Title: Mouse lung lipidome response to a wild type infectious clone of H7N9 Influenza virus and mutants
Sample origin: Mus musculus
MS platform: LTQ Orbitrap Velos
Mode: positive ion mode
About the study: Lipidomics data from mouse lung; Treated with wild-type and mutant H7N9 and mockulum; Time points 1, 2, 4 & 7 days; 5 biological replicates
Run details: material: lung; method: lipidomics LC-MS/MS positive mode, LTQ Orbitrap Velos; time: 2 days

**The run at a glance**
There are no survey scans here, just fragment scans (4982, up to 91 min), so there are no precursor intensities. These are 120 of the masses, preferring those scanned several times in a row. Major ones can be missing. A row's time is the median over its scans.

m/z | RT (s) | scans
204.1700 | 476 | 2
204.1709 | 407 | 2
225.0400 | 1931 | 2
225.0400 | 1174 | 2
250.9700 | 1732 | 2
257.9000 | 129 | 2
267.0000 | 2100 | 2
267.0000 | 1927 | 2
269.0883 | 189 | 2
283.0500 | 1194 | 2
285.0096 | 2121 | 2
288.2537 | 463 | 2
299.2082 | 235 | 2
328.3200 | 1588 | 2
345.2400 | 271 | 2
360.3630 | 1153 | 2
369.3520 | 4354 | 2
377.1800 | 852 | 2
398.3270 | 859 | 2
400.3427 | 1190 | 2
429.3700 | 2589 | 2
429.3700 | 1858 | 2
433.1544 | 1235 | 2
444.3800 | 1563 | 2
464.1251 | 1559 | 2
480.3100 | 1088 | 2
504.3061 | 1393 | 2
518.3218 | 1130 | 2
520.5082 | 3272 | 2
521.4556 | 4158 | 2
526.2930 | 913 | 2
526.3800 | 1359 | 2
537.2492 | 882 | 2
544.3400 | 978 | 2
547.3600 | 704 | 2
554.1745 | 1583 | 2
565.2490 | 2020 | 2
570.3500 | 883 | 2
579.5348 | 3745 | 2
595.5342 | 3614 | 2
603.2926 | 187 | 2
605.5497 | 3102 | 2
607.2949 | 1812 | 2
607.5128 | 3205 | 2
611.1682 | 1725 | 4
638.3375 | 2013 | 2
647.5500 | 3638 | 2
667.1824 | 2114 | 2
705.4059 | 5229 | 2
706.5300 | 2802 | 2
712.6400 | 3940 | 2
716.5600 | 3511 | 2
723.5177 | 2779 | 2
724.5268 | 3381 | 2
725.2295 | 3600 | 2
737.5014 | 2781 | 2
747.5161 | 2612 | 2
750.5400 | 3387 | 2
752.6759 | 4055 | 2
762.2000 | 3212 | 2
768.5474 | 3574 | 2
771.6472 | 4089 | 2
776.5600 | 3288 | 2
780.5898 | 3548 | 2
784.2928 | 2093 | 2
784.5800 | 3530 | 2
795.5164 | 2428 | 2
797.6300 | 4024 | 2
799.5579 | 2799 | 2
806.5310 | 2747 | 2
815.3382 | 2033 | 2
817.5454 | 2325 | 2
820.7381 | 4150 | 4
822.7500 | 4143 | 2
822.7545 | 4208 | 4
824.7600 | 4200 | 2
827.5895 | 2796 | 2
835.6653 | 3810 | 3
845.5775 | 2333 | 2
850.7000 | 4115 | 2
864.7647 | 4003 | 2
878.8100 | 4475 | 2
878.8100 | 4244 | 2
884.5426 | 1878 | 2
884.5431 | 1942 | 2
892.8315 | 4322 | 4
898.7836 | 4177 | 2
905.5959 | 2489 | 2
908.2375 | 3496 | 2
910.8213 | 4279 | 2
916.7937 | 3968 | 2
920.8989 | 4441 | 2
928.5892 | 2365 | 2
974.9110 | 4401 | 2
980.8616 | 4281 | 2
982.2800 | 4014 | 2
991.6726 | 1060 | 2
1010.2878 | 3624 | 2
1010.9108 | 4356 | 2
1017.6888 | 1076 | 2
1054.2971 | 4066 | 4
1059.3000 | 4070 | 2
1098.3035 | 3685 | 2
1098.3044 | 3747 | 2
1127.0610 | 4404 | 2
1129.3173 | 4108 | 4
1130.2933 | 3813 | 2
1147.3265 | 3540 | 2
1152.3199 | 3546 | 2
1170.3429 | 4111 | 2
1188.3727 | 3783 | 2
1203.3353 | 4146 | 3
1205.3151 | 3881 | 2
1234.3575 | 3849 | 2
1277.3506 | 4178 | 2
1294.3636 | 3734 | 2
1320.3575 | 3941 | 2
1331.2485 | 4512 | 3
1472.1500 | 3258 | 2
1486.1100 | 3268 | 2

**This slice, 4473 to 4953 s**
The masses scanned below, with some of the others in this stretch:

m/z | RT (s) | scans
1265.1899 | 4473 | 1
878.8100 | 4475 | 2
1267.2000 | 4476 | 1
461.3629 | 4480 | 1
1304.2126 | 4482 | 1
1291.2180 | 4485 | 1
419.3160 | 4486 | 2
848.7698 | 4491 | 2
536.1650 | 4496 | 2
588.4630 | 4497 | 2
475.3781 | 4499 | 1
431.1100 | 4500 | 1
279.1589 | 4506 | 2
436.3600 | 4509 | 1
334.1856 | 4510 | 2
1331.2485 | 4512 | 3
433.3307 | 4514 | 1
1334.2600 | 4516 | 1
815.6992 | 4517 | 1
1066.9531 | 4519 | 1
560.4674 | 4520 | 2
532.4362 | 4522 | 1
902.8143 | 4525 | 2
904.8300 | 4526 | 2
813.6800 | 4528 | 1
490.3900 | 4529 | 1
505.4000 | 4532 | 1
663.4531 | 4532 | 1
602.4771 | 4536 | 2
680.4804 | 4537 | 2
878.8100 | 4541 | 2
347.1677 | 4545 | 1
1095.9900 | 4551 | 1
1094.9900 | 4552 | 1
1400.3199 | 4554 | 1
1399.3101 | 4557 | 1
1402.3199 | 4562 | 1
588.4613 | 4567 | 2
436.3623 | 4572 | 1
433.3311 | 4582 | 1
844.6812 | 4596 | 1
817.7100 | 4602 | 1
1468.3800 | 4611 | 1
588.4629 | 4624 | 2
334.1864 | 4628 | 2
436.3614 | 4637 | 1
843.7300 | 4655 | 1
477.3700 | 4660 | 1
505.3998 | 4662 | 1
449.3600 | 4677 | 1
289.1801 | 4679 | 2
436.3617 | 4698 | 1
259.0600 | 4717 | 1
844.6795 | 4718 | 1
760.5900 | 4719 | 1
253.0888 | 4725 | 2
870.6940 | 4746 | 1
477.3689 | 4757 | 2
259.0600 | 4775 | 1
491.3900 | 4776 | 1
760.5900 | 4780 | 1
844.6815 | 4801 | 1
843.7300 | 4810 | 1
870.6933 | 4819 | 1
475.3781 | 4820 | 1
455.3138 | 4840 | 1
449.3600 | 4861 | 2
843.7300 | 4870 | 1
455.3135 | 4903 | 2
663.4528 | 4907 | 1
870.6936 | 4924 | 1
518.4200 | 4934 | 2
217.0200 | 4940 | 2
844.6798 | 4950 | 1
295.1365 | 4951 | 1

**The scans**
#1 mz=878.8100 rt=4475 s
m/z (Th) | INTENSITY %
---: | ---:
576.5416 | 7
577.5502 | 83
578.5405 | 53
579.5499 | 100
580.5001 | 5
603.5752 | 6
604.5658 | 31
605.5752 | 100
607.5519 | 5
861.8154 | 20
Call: Ion formula probably C55H106NO6+. The selected precursor is its M+2 isotope peak.

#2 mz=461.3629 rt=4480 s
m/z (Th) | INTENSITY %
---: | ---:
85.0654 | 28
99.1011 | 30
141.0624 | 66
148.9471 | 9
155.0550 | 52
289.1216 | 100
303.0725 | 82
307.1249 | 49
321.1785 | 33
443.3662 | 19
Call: Ion formula probably C29H49O4+. This scan alone may not settle the call. Much of the strong signal is not assigned to this ion.

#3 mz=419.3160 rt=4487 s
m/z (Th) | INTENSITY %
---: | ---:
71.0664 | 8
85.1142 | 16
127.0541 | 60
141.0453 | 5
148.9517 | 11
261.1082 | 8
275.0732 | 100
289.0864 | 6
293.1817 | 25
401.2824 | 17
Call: The ion is C26H43O4+. This scan alone may not settle the call. Much of the strong signal is not assigned to this ion.

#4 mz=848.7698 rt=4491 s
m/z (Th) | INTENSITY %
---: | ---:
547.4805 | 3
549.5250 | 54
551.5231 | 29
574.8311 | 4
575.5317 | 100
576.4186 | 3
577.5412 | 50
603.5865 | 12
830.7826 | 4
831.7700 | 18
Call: Ion formula probably C53H102NO6+. This scan alone may not settle the call.

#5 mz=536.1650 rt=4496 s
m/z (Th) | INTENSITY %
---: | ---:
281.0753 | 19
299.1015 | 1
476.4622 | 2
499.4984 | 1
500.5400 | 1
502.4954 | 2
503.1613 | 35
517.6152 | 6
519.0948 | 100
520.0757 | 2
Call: Likely siloxane background ion. This scan alone may not settle the call. Confidence 0.93.

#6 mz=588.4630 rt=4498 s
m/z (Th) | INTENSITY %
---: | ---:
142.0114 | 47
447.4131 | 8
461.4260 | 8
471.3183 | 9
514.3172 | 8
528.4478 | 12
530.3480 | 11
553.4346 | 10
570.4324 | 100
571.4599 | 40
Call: Ion formula probably C36H62NO5+.

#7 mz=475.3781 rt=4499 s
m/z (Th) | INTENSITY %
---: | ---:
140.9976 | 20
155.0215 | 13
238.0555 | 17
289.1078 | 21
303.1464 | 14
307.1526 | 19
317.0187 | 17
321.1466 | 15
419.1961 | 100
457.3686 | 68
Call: Ion formula probably C30H51O4+. Much of the strong signal is not assigned to this ion.

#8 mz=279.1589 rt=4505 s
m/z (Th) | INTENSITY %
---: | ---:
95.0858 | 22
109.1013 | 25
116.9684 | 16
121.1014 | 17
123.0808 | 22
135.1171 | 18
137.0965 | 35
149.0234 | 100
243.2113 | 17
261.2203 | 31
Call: C16H23O4+; most likely C16H22O4 as [M+H]+. No structure assigned. Confidence 1.00.
Annotated peaks:
149.0234 C8H5O3+ loss of C8H18O
137.0965 C9H13O+ loss of C7H10O3
135.1171 C10H15+ loss of C6H8O4
123.0808 C8H11O+ loss of C8H12O3
121.1014 C9H13+ loss of C7H10O4
109.1013 C8H13+ loss of C8H10O4
95.0858 C7H11+ loss of C9H12O4
Structure candidates for C16H22O4 [M+H]+, most likely first:
Dibutyl phthalate, CCCCOC(=O)c1ccccc1C(=O)OCCCC, p=20%
MEHP, CCCCC(CC)COC(=O)c1ccccc1C(=O)O, p=9%
Diisobutyl phthalate, CC(C)COC(=O)c1ccccc1C(=O)OCC(C)C, p=8%
Octyl hydrogen phthalate, CCCCCCCCOC(=O)c1ccccc1C(=O)O, p=7%
none of these, p=56%

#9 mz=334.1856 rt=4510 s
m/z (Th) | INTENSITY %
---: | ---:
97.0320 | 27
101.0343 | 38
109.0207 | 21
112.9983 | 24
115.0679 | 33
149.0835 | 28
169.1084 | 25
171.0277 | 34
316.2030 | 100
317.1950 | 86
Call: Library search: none. No confident formula. By mass alone: 169.1084 C7H13N4O+, 101.0343 C3H5N2O2+.

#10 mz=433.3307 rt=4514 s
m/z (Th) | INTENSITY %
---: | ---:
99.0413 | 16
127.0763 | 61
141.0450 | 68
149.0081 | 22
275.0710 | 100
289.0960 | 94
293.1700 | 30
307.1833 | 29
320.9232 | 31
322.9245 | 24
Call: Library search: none. No confident formula. By mass alone: 141.0450 C9H5N2+, 127.0763 C7H11O2+.

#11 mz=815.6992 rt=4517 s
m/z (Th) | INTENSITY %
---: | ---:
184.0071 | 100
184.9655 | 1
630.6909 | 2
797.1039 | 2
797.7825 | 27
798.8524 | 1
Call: The ion is C47H96N2O6P+. This scan alone may not settle the call.

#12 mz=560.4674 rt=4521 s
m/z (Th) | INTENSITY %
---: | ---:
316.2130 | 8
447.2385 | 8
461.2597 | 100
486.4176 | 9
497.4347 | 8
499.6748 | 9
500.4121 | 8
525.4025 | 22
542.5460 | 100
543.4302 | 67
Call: The ion is C35H62NO4+. This scan alone may not settle the call.

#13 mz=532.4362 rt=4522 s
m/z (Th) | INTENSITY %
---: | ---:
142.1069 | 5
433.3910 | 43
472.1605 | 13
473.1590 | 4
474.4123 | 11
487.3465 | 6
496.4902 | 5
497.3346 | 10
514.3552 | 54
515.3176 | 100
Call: Ion formula probably C33H58NO4+. This scan alone may not settle the call. Much of the strong signal is not assigned to this ion.

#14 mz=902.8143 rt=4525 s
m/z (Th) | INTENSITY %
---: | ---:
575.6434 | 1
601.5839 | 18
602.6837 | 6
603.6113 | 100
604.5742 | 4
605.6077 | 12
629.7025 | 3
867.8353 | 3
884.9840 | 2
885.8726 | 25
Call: Ion formula probably C57H108NO6+.
Annotated peaks:
603.6113 C41H79O2+

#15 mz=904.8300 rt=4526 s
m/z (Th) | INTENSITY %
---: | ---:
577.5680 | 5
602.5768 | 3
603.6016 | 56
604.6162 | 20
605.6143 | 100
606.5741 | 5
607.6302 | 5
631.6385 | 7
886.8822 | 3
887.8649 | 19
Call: Ion formula probably C57H110NO6+. This scan alone may not settle the call. Confidence 0.74.
Annotated peaks:
631.6385 C43H83O2+

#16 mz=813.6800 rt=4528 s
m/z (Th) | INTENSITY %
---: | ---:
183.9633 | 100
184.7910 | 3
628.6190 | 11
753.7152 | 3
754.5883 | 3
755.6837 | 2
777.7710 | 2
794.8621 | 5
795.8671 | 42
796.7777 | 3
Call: Ion formula probably C47H94N2O6P+. This scan alone may not settle the call. Much of the strong signal is not assigned to this ion.

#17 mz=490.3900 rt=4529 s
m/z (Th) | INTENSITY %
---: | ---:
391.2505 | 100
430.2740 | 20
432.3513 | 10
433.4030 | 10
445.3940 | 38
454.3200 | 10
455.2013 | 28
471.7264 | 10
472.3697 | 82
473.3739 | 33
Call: Ion formula probably C30H52NO4+. Much of the strong signal is not assigned to this ion.

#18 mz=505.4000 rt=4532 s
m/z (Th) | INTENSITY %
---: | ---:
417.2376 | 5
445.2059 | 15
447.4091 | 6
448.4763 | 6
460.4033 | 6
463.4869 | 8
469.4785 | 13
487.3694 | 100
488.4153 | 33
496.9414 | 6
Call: Ion formula probably C30H53N2O4+. This scan alone may not settle the call.

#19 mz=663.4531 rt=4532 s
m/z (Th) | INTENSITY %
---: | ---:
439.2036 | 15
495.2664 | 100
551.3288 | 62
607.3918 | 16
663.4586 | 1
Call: Likely Tris(2,4-di-tert-butylphenyl)phosphate, CC(C)(C)c1ccc(OP(=O)(Oc2ccc(C(C)(C)C)cc2C(C)(C)C)Oc2ccc(C(C)(C)C)cc2C(C)(C)C)c(C(C)(C)C)c1 (C42H63O4P, [M+H]+). Confidence 0.80. Class: Organic phosphoric acids and derivatives.
Annotated peaks:
663.4586 precursor
607.3918 C38H56O4P+ loss of C4H8
551.3288 C34H48O4P+ loss of C8H16
495.2664 C30H40O4P+ loss of C12H24
439.2036 C26H32O4P+
Structure candidates for C42H63O4P [M+H]+, most likely first:
Tris(2,4-di-tert-butylphenyl)phosphate, CC(C)(C)c1ccc(OP(=O)(Oc2ccc(C(C)(C)C)cc2C(C)(C)C)Oc2ccc(C(C)(C)C)cc2C(C)(C)C)c(C(C)(C)C)c1, p=80%
tris(3,5-ditert-butylphenyl) phosphate, CC(C)(C)c1cc(OP(=O)(Oc2cc(C(C)(C)C)cc(C(C)(C)C)c2)Oc2cc(C(C)(C)C)cc(C(C)(C)C)c2)cc(C(C)(C)C)c1, p=4%
none of these, p=16%

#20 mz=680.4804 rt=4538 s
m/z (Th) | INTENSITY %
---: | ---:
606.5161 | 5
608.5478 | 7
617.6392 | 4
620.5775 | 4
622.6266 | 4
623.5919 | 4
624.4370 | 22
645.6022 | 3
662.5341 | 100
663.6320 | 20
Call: Ion formula probably C42H67NO4P+. Another ion of the same compound would help confirm this. Much of the strong signal is not assigned to this ion.

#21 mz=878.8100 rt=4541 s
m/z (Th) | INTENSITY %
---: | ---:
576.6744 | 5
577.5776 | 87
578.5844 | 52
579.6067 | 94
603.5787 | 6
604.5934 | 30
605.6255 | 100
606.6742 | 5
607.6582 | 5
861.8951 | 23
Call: Ion formula probably C55H106NO6+. The selected precursor is its M+2 isotope peak. Confidence 0.66.

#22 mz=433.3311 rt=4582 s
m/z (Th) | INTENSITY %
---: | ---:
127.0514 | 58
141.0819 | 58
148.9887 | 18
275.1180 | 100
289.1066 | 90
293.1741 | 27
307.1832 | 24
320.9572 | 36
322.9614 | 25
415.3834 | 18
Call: Ion formula probably C27H45O4+. Much of the strong signal is not assigned to this ion.

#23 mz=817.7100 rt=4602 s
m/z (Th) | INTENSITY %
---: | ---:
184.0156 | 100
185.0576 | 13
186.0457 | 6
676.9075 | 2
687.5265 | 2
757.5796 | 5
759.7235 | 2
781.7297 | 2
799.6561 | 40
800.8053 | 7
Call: Ion formula probably C47H96N2O6P+. The selected precursor is its M+2 isotope peak. Confidence 0.57.

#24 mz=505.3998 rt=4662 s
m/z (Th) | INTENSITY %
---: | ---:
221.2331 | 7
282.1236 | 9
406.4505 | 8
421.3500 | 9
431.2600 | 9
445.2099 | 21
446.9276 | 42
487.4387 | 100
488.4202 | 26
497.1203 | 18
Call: Ion formula probably C30H53N2O4+. This scan alone may not settle the call. Much of the strong signal is not assigned to this ion.

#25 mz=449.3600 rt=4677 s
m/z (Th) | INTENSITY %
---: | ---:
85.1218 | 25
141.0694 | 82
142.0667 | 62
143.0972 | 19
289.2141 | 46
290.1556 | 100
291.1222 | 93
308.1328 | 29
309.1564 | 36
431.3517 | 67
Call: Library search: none. No confident formula. Mass differences fit H2O to 431.3517. By mass alone: 141.0694 C11H9+.

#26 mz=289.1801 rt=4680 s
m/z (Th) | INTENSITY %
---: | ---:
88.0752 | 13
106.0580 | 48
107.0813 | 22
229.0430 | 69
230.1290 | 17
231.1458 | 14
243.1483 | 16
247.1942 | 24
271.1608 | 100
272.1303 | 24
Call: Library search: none. No confident formula. By mass alone: 88.0752 C4H10NO+.

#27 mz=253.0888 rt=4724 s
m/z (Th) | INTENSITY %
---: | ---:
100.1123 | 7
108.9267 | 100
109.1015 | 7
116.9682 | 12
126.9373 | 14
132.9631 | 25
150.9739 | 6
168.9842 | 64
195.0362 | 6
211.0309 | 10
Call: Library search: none. No confident formula. By mass alone: 109.1015 C8H13+.

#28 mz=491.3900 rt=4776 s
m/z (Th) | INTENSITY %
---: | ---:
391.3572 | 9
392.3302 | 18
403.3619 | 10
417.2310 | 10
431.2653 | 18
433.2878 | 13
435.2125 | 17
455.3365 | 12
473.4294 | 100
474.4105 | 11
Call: Ion formula probably C30H52NO4+. The selected precursor is its M+1 isotope peak.

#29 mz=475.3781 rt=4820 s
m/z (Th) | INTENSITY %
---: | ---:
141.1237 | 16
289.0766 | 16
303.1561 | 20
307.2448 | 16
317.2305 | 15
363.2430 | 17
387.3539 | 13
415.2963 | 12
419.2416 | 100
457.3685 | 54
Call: Ion formula probably C30H51O4+. Much of the strong signal is not assigned to this ion.

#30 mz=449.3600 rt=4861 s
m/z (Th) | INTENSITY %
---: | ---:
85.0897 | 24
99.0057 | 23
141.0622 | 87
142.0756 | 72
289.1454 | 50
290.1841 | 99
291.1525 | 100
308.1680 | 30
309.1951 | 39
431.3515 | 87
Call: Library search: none. No confident formula. Mass differences fit H2O to 431.3515.

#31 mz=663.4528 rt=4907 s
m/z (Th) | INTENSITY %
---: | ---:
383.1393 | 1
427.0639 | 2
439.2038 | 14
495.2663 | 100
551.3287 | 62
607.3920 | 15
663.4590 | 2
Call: Putatively Tris(2,4-di-tert-butylphenyl)phosphate (C42H63O4P, [M+H]+): CC(C)(C)c1ccc(OP(=O)(Oc2ccc(C(C)(C)C)cc2C(C)(C)C)Oc2ccc(C(C)(C)C)cc2C(C)(C)C)c(C(C)(C)C)c1 Regioisomers cannot be ruled out by MS2. Belongs to Organic acids and derivatives > Organic phosphoric acids and derivatives.
Annotated peaks:
663.4590 precursor
607.3920 C38H56O4P+ loss of C4H8
551.3287 C34H48O4P+ loss of C8H16
495.2663 C30H40O4P+ loss of C12H24
439.2038 C26H32O4P+
383.1393 C22H24O4P+

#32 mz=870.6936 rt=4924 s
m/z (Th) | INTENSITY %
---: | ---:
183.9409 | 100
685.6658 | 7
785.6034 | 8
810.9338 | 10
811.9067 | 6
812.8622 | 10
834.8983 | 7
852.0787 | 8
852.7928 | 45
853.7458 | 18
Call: Ion formula probably C50H97NO8P+. Confidence 0.56.
Annotated peaks:
785.6034 C45H86O8P+ loss of C5H11N

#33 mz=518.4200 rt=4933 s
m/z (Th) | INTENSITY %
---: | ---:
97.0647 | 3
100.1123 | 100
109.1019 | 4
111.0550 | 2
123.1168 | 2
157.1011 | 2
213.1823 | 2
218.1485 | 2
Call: Precursor ion composition C32H56NO4+; no structure assigned.
Annotated peaks:
100.1123 C6H14N+

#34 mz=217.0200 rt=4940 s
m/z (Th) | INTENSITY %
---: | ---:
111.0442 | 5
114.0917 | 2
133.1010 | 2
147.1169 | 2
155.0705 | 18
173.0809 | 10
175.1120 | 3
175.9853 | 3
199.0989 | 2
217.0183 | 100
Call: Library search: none. No confident formula.

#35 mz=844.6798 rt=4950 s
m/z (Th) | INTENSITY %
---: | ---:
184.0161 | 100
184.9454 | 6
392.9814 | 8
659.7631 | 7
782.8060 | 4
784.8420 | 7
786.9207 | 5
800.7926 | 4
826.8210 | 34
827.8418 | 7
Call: Ion formula probably C48H95NO8P+. Confidence 0.56.
Annotated peaks:
184.0161 C7H7NO3P+

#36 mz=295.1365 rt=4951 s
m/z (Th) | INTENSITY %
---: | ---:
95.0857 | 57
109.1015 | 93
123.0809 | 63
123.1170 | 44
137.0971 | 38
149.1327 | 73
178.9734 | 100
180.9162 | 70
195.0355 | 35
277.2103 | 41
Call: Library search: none. No confident formula. By mass alone: 149.1327 C11H17+, 137.0971 C9H13O+, 123.1170 C9H15+, 123.0809 C8H11O+, 109.1015 C8H13+, 95.0857 C7H11+.

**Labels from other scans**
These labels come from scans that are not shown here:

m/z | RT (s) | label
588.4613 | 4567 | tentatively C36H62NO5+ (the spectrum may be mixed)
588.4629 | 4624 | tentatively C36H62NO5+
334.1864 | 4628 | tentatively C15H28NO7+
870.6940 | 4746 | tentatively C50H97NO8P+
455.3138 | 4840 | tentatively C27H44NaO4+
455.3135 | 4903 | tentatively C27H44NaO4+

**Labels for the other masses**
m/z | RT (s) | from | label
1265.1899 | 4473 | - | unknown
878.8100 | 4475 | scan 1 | perhaps an isotope peak of C55H106NO6+
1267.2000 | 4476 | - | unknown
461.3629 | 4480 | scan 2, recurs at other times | tentatively C29H49O4+ (the spectrum may be mixed) (perhaps background, or a peak's tail)
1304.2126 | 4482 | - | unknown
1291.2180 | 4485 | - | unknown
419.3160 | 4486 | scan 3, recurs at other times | probably C26H43O4+ (the spectrum may be mixed) (perhaps background, or a peak's tail)
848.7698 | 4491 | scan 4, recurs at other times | tentatively C53H102NO6+ (perhaps background, or a peak's tail)
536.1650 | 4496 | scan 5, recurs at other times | probably a siloxane background ion (perhaps background, or a peak's tail)
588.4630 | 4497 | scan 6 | tentatively C36H62NO5+
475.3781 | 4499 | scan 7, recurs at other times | tentatively C30H51O4+ (the spectrum may be mixed) (perhaps background, or a peak's tail)
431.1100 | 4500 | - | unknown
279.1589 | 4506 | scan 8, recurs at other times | probably C16H22O4 [M+H]+ (perhaps background, or a peak's tail)
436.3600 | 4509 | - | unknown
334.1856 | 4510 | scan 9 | unknown
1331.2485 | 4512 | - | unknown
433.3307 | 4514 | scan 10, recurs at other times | unknown (perhaps background, or a peak's tail)
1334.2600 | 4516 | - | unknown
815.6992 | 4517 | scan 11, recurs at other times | probably C47H96N2O6P+ (perhaps background, or a peak's tail)
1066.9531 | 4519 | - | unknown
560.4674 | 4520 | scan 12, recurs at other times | probably C35H62NO4+ (perhaps background, or a peak's tail)
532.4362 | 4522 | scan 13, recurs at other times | tentatively C33H58NO4+ (the spectrum may be mixed) (perhaps background, or a peak's tail)
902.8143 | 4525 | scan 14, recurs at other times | tentatively C57H108NO6+ (perhaps background, or a peak's tail)
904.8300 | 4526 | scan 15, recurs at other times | tentatively C57H110NO6+ (perhaps background, or a peak's tail)
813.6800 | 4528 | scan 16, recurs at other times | tentatively C47H94N2O6P+ (the spectrum may be mixed) (perhaps background, or a peak's tail)
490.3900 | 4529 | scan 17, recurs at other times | tentatively C30H52NO4+ (the spectrum may be mixed) (perhaps background, or a peak's tail)
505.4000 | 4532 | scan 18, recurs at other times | tentatively C30H53N2O4+ (perhaps background, or a peak's tail)
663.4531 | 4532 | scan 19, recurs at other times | likely Tris(2,4-di-tert-butylphenyl)phosphate, C42H63O4P [M+H]+, usually a lab contaminant (perhaps background, or a peak's tail)
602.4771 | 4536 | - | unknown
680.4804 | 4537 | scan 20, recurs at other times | tentatively C42H67NO4P+ (the spectrum may be mixed) (perhaps background, or a peak's tail)
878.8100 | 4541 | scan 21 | perhaps an isotope peak of C55H106NO6+
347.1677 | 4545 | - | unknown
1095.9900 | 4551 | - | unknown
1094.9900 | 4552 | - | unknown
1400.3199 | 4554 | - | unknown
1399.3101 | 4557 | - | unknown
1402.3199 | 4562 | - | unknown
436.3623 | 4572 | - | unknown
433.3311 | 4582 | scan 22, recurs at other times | tentatively C27H45O4+ (the spectrum may be mixed) (perhaps background, or a peak's tail)
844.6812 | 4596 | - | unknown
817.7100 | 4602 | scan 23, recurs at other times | perhaps an isotope peak of C47H96N2O6P+ (perhaps background, or a peak's tail)
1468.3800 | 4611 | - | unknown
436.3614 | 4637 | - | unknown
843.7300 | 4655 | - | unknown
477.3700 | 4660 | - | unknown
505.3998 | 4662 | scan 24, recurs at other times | tentatively C30H53N2O4+ (the spectrum may be mixed) (perhaps background, or a peak's tail)
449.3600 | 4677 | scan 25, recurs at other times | unknown (perhaps background, or a peak's tail)
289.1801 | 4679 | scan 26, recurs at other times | unknown (perhaps background, or a peak's tail)
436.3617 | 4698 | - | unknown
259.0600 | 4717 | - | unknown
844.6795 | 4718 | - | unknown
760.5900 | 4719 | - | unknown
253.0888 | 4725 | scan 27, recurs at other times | unknown (perhaps background, or a peak's tail)
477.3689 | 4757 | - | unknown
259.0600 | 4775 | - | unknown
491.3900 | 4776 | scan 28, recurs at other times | perhaps an isotope peak of C30H52NO4+ (perhaps background, or a peak's tail)
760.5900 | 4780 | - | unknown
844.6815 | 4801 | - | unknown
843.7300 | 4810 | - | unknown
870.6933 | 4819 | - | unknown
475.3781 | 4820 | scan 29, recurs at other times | tentatively C30H51O4+ (the spectrum may be mixed) (perhaps background, or a peak's tail)
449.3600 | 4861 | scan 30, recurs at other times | unknown (perhaps background, or a peak's tail)
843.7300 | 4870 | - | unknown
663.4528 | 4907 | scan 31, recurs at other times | putatively Tris(2,4-di-tert-butylphenyl)phosphate, C42H63O4P [M+H]+, usually a lab contaminant (perhaps background, or a peak's tail)
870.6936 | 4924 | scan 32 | tentatively C50H97NO8P+
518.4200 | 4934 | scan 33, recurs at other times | C32H56NO4+ (perhaps background, or a peak's tail)
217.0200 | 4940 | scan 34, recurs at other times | unknown (perhaps background, or a peak's tail)
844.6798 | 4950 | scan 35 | tentatively C48H95NO8P+
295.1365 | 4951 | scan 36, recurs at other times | unknown (perhaps background, or a peak's tail)